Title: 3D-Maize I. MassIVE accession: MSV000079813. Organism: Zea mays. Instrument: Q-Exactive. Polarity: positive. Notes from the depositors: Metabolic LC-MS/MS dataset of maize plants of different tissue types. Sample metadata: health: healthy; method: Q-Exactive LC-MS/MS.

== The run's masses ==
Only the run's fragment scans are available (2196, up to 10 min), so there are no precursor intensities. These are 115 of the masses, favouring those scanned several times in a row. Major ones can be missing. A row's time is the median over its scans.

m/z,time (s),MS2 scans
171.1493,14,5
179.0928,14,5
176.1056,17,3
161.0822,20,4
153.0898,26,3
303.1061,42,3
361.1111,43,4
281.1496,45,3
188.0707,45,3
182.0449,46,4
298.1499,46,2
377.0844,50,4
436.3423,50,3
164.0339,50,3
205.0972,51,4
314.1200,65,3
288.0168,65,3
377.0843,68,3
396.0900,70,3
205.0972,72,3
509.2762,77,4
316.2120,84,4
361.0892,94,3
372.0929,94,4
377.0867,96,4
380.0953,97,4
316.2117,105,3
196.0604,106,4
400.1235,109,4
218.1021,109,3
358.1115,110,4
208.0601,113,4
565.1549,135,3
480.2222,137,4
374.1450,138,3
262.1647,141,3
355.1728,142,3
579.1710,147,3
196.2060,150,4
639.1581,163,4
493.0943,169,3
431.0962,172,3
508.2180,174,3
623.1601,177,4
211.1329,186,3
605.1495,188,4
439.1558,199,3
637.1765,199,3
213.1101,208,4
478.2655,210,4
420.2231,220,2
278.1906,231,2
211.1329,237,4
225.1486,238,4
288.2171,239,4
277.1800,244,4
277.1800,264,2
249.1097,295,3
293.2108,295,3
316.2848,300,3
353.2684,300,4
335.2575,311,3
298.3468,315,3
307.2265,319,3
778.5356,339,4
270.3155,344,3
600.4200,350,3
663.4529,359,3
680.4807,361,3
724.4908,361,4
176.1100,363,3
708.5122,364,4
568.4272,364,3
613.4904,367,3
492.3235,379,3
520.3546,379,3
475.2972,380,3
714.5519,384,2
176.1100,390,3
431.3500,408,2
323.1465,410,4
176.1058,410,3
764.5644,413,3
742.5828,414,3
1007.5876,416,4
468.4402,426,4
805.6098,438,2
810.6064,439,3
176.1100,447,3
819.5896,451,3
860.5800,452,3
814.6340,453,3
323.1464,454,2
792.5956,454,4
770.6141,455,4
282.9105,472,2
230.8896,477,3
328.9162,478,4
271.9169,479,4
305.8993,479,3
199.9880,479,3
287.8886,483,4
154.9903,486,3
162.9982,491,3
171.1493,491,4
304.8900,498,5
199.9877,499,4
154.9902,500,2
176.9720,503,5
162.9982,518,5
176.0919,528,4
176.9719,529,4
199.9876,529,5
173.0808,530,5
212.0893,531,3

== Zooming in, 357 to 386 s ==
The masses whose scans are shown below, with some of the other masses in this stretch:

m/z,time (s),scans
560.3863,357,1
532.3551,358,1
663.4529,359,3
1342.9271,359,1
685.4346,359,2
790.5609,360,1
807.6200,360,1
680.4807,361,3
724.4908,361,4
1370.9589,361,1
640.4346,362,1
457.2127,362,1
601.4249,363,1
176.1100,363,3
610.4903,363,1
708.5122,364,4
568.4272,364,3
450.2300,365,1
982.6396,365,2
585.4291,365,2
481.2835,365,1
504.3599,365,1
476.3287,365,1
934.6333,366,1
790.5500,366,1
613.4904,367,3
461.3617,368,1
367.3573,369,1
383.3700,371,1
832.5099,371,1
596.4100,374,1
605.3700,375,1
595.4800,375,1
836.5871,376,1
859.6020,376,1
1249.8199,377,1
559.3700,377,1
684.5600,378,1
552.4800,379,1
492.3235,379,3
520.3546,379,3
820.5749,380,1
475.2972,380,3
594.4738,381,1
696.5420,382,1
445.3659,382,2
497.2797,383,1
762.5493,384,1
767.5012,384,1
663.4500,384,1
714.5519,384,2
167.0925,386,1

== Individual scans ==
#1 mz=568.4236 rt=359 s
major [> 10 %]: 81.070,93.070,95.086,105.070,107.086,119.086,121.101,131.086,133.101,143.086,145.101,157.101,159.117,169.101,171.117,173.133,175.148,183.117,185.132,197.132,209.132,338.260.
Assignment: Low-mass fragments fit 173.133 C13H17+, 171.117 C13H15+, 169.101 C13H13+, 159.117 C12H15+, 157.101 C12H13+, 145.101 C11H13+, 143.086 C11H11+, 133.101 C10H13+, 131.086 C10H11+, 121.101 C9H13+, 119.086 C9H11+, 107.086 C8H11+, 105.070 C8H9+, 95.086 C7H11+, 93.070 C7H9+, 81.070 C6H9+. Formula candidates: C32H58NO7+ 0.12.

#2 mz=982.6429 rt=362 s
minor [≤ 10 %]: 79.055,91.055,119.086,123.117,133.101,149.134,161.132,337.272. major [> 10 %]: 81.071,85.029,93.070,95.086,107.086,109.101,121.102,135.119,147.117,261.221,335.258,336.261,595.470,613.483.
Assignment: Low-mass fragments fit 161.132 C12H17+, 147.117 C11H15+, 133.101 C10H13+, 123.117 C9H15+, 121.102 C9H13+, 119.086 C9H11+, 109.101 C8H13+, 107.086 C8H11+, 95.086 C7H11+, 93.070 C7H9+, 91.055 C7H7+, 85.029 C4H5O2+, 81.071 C6H9+, 79.055 C6H7+.

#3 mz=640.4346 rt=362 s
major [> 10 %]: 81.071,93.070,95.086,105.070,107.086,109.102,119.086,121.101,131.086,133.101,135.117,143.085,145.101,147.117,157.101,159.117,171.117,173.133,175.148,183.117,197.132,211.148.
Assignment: Best ion formula, uncertain: C42H58NO4+.
Annotated peaks: m/z 211.148 C16H19+ | m/z 197.132 C15H17+ | m/z 183.117 C14H15+ | m/z 175.148 C13H19+ | m/z 173.133 C13H17+ | m/z 171.117 C13H15+ | m/z 159.117 C12H15+ | m/z 157.101 C12H13+ | m/z 147.117 C11H15+ | m/z 145.101 C11H13+ | m/z 143.085 C11H11+ | m/z 135.117 C10H15+ | m/z 133.101 C10H13+ | m/z 131.086 C10H11+ | m/z 121.101 C9H13+ | m/z 119.086 C9H11+ | m/z 109.102 C8H13+ | m/z 107.086 C8H11+ | m/z 105.070 C8H9+ | m/z 95.086 C7H11+ | m/z 93.070 C7H9+ | m/z 81.071 C6H9+

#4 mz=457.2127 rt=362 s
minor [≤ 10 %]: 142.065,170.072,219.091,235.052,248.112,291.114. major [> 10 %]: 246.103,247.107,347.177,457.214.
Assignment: Tentatively Sudan Black B, CC1(C)Nc2cccc3c(N=Nc4ccc(N=Nc5ccccc5)c5ccccc45)ccc(c23)N1 (C29H24N6, [M+H]+).
Ranked candidates for C29H24N6 [M+H]+: Sudan Black B, CC1(C)Nc2cccc3c(N=Nc4ccc(N=Nc5ccccc5)c5ccccc45)ccc(c23)N1: 66% | CC1(C)Nc2cccc3ccc(N=Nc4ccc(N=Nc5ccccc5)c5ccccc45)c(c23)N1: 8% | not listed: 26%
Annotated peaks: m/z 457.214 C29H25N6+ precursor | m/z 246.103 C16H12N3+

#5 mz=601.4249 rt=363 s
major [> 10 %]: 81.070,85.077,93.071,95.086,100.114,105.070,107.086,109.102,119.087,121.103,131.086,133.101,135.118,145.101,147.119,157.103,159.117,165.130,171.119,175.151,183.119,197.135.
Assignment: The ion is C40H57O4+. A better scan would help confirm this. Some main peaks are unassigned, so the spectrum may be mixed.

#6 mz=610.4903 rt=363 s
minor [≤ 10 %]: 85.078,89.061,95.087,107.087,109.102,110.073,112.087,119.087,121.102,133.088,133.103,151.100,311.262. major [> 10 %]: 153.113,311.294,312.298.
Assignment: [M+NH4]+ of C32H64O9; a weak lead is CCCCCCCCCCCCCCCCCC(=O)OCCOCCOCCOCCOCCOCCOCCO or something close to it. A better scan would help confirm this.
Annotated peaks: m/z 311.294 C20H39O2+ | m/z 109.102 C8H13+

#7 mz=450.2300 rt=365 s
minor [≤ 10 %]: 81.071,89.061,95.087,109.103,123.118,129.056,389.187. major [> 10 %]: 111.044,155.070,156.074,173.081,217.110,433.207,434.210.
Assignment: Likely 1,4,7,14,17,20-hexaoxacyclohexacosane-8,13,21,26-tetrone, O=C1CCCCC(=O)OCCOCCOC(=O)CCCCC(=O)OCCOCCO1 (C20H32O10, [M+NH4]+). Likely class: Carboxylic acids and derivatives.
Ranked candidates for C20H32O10 [M+NH4]+: 1,4,7,14,17,20-hexaoxacyclohexacosane-8,13,21,26-tetrone, O=C1CCCCC(=O)OCCOCCOC(=O)CCCCC(=O)OCCOCCO1: 73% | not listed: 27%
Annotated peaks: m/z 433.207 C20H33O10+ | m/z 217.110 C13H15NO2+• | m/z 173.081 C8H13O4+ | m/z 155.070 C8H11O3+ | m/z 111.044 C6H7O2+

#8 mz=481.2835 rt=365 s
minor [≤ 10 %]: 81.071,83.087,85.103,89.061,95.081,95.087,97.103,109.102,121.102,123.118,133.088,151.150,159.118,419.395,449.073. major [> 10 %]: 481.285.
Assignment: The ion is C28H43NaO3P+. This ion alone may not settle the call.

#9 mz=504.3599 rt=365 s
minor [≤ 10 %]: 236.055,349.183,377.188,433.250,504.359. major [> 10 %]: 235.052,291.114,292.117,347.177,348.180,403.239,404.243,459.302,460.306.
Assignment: Best ion formula, uncertain: C32H46N3O2+. A better scan would help confirm this.
Annotated peaks: m/z 504.359 C32H46N3O2+ precursor | m/z 459.302 C30H39N2O2+ | m/z 403.239 C26H31N2O2+ | m/z 347.177 C22H23N2O2+ | m/z 291.114 C18H15N2O2+

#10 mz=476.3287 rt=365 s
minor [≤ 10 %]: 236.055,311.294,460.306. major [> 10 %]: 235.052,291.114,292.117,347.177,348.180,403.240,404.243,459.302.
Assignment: Tentatively bis(2,4-ditert-butylphenyl) hydrogen phosphite, CC(C)(C)c1ccc(OP(O)Oc2ccc(C(C)(C)C)cc2C(C)(C)C)c(C(C)(C)C)c1 (C28H43O3P, [M+NH4]+). Likely class: Benzene and substituted derivatives.
Ranked candidates for C28H43O3P [M+NH4]+: bis(2,4-ditert-butylphenyl) hydrogen phosphite, CC(C)(C)c1ccc(OP(O)Oc2ccc(C(C)(C)C)cc2C(C)(C)C)c(C(C)(C)C)c1: 59% | not listed: 41%
Annotated peaks: m/z 459.302 C28H44O3P+ | m/z 403.240 C24H36O3P+ | m/z 347.177 C20H28O3P+ | m/z 291.114 C16H20O3P+ | m/z 235.052 C12H12O3P+

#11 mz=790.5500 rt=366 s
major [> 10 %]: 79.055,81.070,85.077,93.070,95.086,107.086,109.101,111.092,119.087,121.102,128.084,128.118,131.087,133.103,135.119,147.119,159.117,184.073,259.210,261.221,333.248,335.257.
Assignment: Low-mass fragments fit 159.117 C12H15+, 128.118 C6H14N3+, 121.102 C9H13+, 111.092 C6H11N2+, 109.101 C8H13+, 107.086 C8H11+, 95.086 C7H11+, 93.070 C7H9+, 85.077 C4H9N2+, 81.070 C6H9+, 79.055 C6H7+.

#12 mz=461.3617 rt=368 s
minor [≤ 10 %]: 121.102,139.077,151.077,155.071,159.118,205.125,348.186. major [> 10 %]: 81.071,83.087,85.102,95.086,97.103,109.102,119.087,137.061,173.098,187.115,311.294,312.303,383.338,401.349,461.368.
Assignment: Best ion formula, uncertain: C29H49O4+.
Annotated peaks: m/z 461.368 C29H49O4+ precursor | m/z 311.294 C20H39O2+ | m/z 159.118 C12H15+ | m/z 155.071 C8H11O3+ | m/z 151.077 C9H11O2+ | m/z 121.102 C9H13+ | m/z 109.102 C8H13+ | m/z 95.086 C7H11+ | m/z 85.102 C6H13+

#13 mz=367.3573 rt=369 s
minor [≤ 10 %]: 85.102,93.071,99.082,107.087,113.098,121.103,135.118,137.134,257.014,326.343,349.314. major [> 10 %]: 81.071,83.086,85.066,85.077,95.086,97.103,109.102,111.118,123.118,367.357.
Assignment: The ion is C24H47O2+. Likely class: Fatty Acyls. A better scan would help confirm this.
Annotated peaks: m/z 367.357 C24H47O2+ precursor | m/z 137.134 C10H17+ | m/z 109.102 C8H13+ | m/z 95.086 C7H11+ | m/z 93.071 C7H9+ | m/z 85.102 C6H13+ | m/z 83.086 C6H11+ | m/z 81.071 C6H9+

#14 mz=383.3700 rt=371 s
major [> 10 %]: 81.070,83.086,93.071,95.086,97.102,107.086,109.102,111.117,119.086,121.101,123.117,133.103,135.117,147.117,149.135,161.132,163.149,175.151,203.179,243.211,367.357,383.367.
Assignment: Best ion formula, uncertain: C28H47+.
Annotated peaks: m/z 383.367 C28H47+ precursor | m/z 243.211 C18H27+ | m/z 203.179 C15H23+ | m/z 163.149 C12H19+ | m/z 161.132 C12H17+ | m/z 147.117 C11H15+ | m/z 135.117 C10H15+ | m/z 123.117 C9H15+ | m/z 121.101 C9H13+ | m/z 119.086 C9H11+ | m/z 111.117 C8H15+ | m/z 109.102 C8H13+ | m/z 107.086 C8H11+ | m/z 97.102 C7H13+ | m/z 95.086 C7H11+ | m/z 93.071 C7H9+ | m/z 83.086 C6H11+ | m/z 81.070 C6H9+

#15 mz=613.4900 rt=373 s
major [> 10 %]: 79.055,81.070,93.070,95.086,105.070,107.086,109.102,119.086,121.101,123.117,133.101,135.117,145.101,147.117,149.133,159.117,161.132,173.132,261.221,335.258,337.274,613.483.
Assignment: Low-mass fragments fit 173.132 C13H17+, 161.132 C12H17+, 159.117 C12H15+, 149.133 C11H17+, 147.117 C11H15+, 145.101 C11H13+, 135.117 C10H15+, 133.101 C10H13+, 123.117 C9H15+, 121.101 C9H13+, 119.086 C9H11+, 109.102 C8H13+, 107.086 C8H11+, 105.070 C8H9+, 95.086 C7H11+, 93.070 C7H9+, 81.070 C6H9+, 79.055 C6H7+.

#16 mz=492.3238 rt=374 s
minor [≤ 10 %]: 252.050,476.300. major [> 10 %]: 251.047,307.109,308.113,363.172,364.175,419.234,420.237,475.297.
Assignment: Tentatively bis(2,4-ditert-butylphenyl) hydrogen phosphate, CC(C)(C)c1ccc(OP(=O)(O)Oc2ccc(C(C)(C)C)cc2C(C)(C)C)c(C(C)(C)C)c1 (C28H43O4P, [M+NH4]+). Likely class: Organic phosphoric acids and derivatives.
Ranked candidates for C28H43O4P [M+NH4]+: bis(2,4-ditert-butylphenyl) hydrogen phosphate, CC(C)(C)c1ccc(OP(=O)(O)Oc2ccc(C(C)(C)C)cc2C(C)(C)C)c(C(C)(C)C)c1: 64% | bis(2,6-ditert-butylphenyl) hydrogen phosphate, CC(C)(C)c1cccc(C(C)(C)C)c1OP(=O)(O)Oc1c(C(C)(C)C)cccc1C(C)(C)C: 4% | bis(3,5-ditert-butylphenyl) hydrogen phosphate, CC(C)(C)c1cc(OP(=O)(O)Oc2cc(C(C)(C)C)cc(C(C)(C)C)c2)cc(C(C)(C)C)c1: 3% | not listed: 29%
Annotated peaks: m/z 475.297 C28H44O4P+ | m/z 419.234 C24H36O4P+ | m/z 363.172 C20H28O4P+ | m/z 307.109 C16H20O4P+ | m/z 251.047 C12H12O4P+

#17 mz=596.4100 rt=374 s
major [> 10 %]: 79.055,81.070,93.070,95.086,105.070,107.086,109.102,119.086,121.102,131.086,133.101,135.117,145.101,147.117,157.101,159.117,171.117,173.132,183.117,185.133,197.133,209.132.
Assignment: Formula candidates: C40H54NO3+ 0.64. If right, neutral C40H53NO3, [M+H]+. Under C40H54NO3+: assigned product ions: 209.132 C16H17+, 197.133 C15H17+, 185.133 C14H17+, 183.117 C14H15+, 173.132 C13H17+, 171.117 C13H15+, 159.117 C12H15+, 157.101 C12H13+, 147.117 C11H15+, 145.101 C11H13+, 135.117 C10H15+, 133.101 C10H13+, 131.086 C10H11+, 121.102 C9H13+, 119.086 C9H11+, 109.102 C8H13+, 107.086 C8H11+, 105.070 C8H9+, 95.086 C7H11+, 93.070 C7H9+, 81.070 C6H9+, 79.055 C6H7+.

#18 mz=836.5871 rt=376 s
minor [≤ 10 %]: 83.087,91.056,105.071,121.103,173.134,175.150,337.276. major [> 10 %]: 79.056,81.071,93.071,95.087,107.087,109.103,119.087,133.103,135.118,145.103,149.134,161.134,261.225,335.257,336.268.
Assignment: Low-mass fragments fit 135.118 C10H15+, 105.071 C8H9+.

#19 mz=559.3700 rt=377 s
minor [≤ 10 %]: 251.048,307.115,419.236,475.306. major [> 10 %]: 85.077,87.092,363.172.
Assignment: Low-mass fragments fit 87.092 C4H11N2+, 85.077 C4H9N2+.

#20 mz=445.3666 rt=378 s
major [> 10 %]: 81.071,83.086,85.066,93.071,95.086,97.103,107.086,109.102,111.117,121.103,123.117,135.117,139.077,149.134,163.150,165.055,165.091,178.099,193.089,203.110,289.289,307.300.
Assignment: The ion is C29H49O3+.
Ranked candidates for C29H48O3 [M+H]+: Cc1c(C)c2c(c(C=O)c1O)CCC(C)(CCCC(C)CCCC(C)CCCC(C)C)O2: 8% | CC(=CCC1=C(C)C(=O)C2(C)OC2(C)C1=O)CCCC(C)CCCC(C)CCCC(C)C: 4% | not listed: 88%
Annotated peaks: m/z 307.300 C21H39O+ | m/z 289.289 C21H37+ | m/z 178.099 C11H14O2+• | m/z 165.091 C10H13O2+ | m/z 165.055 C9H9O3+ | m/z 135.117 C10H15+ | m/z 123.117 C9H15+ | m/z 111.117 C8H15+ | m/z 109.102 C8H13+ | m/z 107.086 C8H11+ | m/z 95.086 C7H11+ | m/z 93.071 C7H9+ | m/z 83.086 C6H11+ | m/z 81.071 C6H9+

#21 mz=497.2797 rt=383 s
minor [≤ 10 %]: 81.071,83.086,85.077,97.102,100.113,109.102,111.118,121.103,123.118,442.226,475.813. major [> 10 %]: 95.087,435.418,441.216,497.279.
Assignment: Comes out with scan 16, and together they fit one molecule, C28H43O4P, as [M+NH4]+ there and [M+Na]+ here. Tentatively bis(2,4-ditert-butylphenyl) hydrogen phosphate, CC(C)(C)c1ccc(OP(=O)(O)Oc2ccc(C(C)(C)C)cc2C(C)(C)C)c(C(C)(C)C)c1 (C28H43O4P, [M+Na]+). Likely class: Organic phosphoric acids and derivatives. This ion alone may not settle the call.
Annotated peaks: m/z 497.279 C28H43NaO4P+ precursor | m/z 442.226 C24H36NaO4P+• | m/z 441.216 C24H35NaO4P+ | m/z 111.118 C8H15+ | m/z 109.102 C8H13+ | m/z 97.102 C7H13+ | m/z 83.086 C6H11+

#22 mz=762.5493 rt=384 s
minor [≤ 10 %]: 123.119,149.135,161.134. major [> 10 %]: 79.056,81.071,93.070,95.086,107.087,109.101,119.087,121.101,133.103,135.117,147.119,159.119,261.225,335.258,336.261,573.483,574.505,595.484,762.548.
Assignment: Low-mass fragments fit 135.117 C10H15+, 121.101 C9H13+, 109.101 C8H13+, 95.086 C7H11+, 93.070 C7H9+, 81.071 C6H9+.

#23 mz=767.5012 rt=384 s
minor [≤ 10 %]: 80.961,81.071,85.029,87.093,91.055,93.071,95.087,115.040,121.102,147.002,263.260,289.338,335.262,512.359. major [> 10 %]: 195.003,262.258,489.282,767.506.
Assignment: Low-mass fragments fit 121.102 C9H13+, 115.040 C5H7O3+, 93.071 C7H9+, 85.029 C4H5O2+.

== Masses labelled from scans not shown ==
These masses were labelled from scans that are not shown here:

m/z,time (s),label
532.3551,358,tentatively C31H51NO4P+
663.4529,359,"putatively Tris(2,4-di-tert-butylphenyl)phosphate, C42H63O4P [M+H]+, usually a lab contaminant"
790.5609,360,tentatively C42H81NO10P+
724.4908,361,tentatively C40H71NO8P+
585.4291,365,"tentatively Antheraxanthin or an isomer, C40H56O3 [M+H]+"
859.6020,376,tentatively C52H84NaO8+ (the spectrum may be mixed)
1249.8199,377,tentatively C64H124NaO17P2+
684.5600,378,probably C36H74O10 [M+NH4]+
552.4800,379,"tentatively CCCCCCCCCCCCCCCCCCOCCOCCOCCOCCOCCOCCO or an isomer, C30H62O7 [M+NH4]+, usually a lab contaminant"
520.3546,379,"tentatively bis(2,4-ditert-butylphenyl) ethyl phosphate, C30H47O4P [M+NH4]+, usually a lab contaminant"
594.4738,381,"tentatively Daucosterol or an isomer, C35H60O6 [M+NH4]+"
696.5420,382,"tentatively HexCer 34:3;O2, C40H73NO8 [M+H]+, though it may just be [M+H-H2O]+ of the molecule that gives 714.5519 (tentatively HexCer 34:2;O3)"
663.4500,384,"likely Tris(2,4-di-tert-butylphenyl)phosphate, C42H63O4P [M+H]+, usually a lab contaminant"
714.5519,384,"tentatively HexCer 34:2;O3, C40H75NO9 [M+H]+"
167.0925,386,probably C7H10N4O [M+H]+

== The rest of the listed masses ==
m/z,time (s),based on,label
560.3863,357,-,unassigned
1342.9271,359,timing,"probably [2M+NH4]+ of the molecule that gives 663.4529 (putatively Tris(2,4-di-tert-butylphenyl)phosphate), usually a lab contaminant"
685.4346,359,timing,"probably [M+Na]+ of the molecule that gives 663.4529 (putatively Tris(2,4-di-tert-butylphenyl)phosphate), usually a lab contaminant"
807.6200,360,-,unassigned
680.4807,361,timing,"probably [M+NH4]+ of the molecule that gives 663.4529 (putatively Tris(2,4-di-tert-butylphenyl)phosphate), usually a lab contaminant"
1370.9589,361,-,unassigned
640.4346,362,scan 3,tentatively C42H58NO4+
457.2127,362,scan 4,"tentatively Sudan Black B, C29H24N6 [M+H]+, usually a lab contaminant"
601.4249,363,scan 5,probably C40H57O4+ (the spectrum may be mixed)
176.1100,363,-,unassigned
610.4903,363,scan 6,"tentatively CCCCCCCCCCCCCCCCCC(=O)OCCOCCOCCOCCOCCOCCOCCO or an isomer, C32H64O9 [M+NH4]+, usually a lab contaminant"
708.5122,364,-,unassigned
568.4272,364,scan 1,unassigned
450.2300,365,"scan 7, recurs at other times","likely 1,4,7,14,17,20-hexaoxacyclohexacosane-8,13,21,26-tetrone, C20H32O10 [M+NH4]+, usually a lab contaminant (perhaps background, or a peak's tail)"
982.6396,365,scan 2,unassigned
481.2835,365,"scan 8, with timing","probably [M+Na]+ of the molecule that gives 476.3287 (C28H43O3P), usually a lab contaminant"
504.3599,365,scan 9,tentatively C32H46N3O2+
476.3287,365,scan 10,"tentatively bis(2,4-ditert-butylphenyl) hydrogen phosphite, C28H43O3P [M+NH4]+, usually a lab contaminant"
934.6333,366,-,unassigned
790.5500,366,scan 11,unassigned
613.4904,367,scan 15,unassigned
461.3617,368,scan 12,tentatively C29H49O4+
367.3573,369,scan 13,probably C24H47O2+
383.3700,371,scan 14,tentatively C28H47+
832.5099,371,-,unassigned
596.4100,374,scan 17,unassigned
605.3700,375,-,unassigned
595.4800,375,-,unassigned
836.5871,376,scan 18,unassigned
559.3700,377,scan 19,unassigned
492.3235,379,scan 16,"tentatively bis(2,4-ditert-butylphenyl) hydrogen phosphate, C28H43O4P [M+NH4]+, usually a lab contaminant"
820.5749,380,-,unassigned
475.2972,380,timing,"probably [M+H]+ of the molecule that gives 492.3235 (C28H43O4P), usually a lab contaminant"
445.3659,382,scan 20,C29H49O3+
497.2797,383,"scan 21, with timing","probably [M+Na]+ of the molecule that gives 492.3235 (C28H43O4P), usually a lab contaminant"
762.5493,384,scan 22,unassigned
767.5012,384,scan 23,unassigned

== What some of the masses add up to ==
- At 359 s, 4 masses probably come from one molecule, putatively Tris(2,4-di-tert-butylphenyl)phosphate (C42H63O4P), usually a lab contaminant: 663.4529 [M+H]+, 685.4346 [M+Na]+, 680.4807 [M+NH4]+ and 1342.9271 [2M+NH4]+.
- At 365 s, 2 masses probably come from one molecule, tentatively bis(2,4-ditert-butylphenyl) hydrogen phosphite (C28H43O3P), usually a lab contaminant: 476.3287 [M+NH4]+ and 481.2835 [M+Na]+.
- At 379 s, 3 masses probably come from one molecule, tentatively bis(2,4-ditert-butylphenyl) hydrogen phosphate (C28H43O4P), usually a lab contaminant: 492.3235 [M+NH4]+, 475.2972 [M+H]+ and 497.2797 [M+Na]+.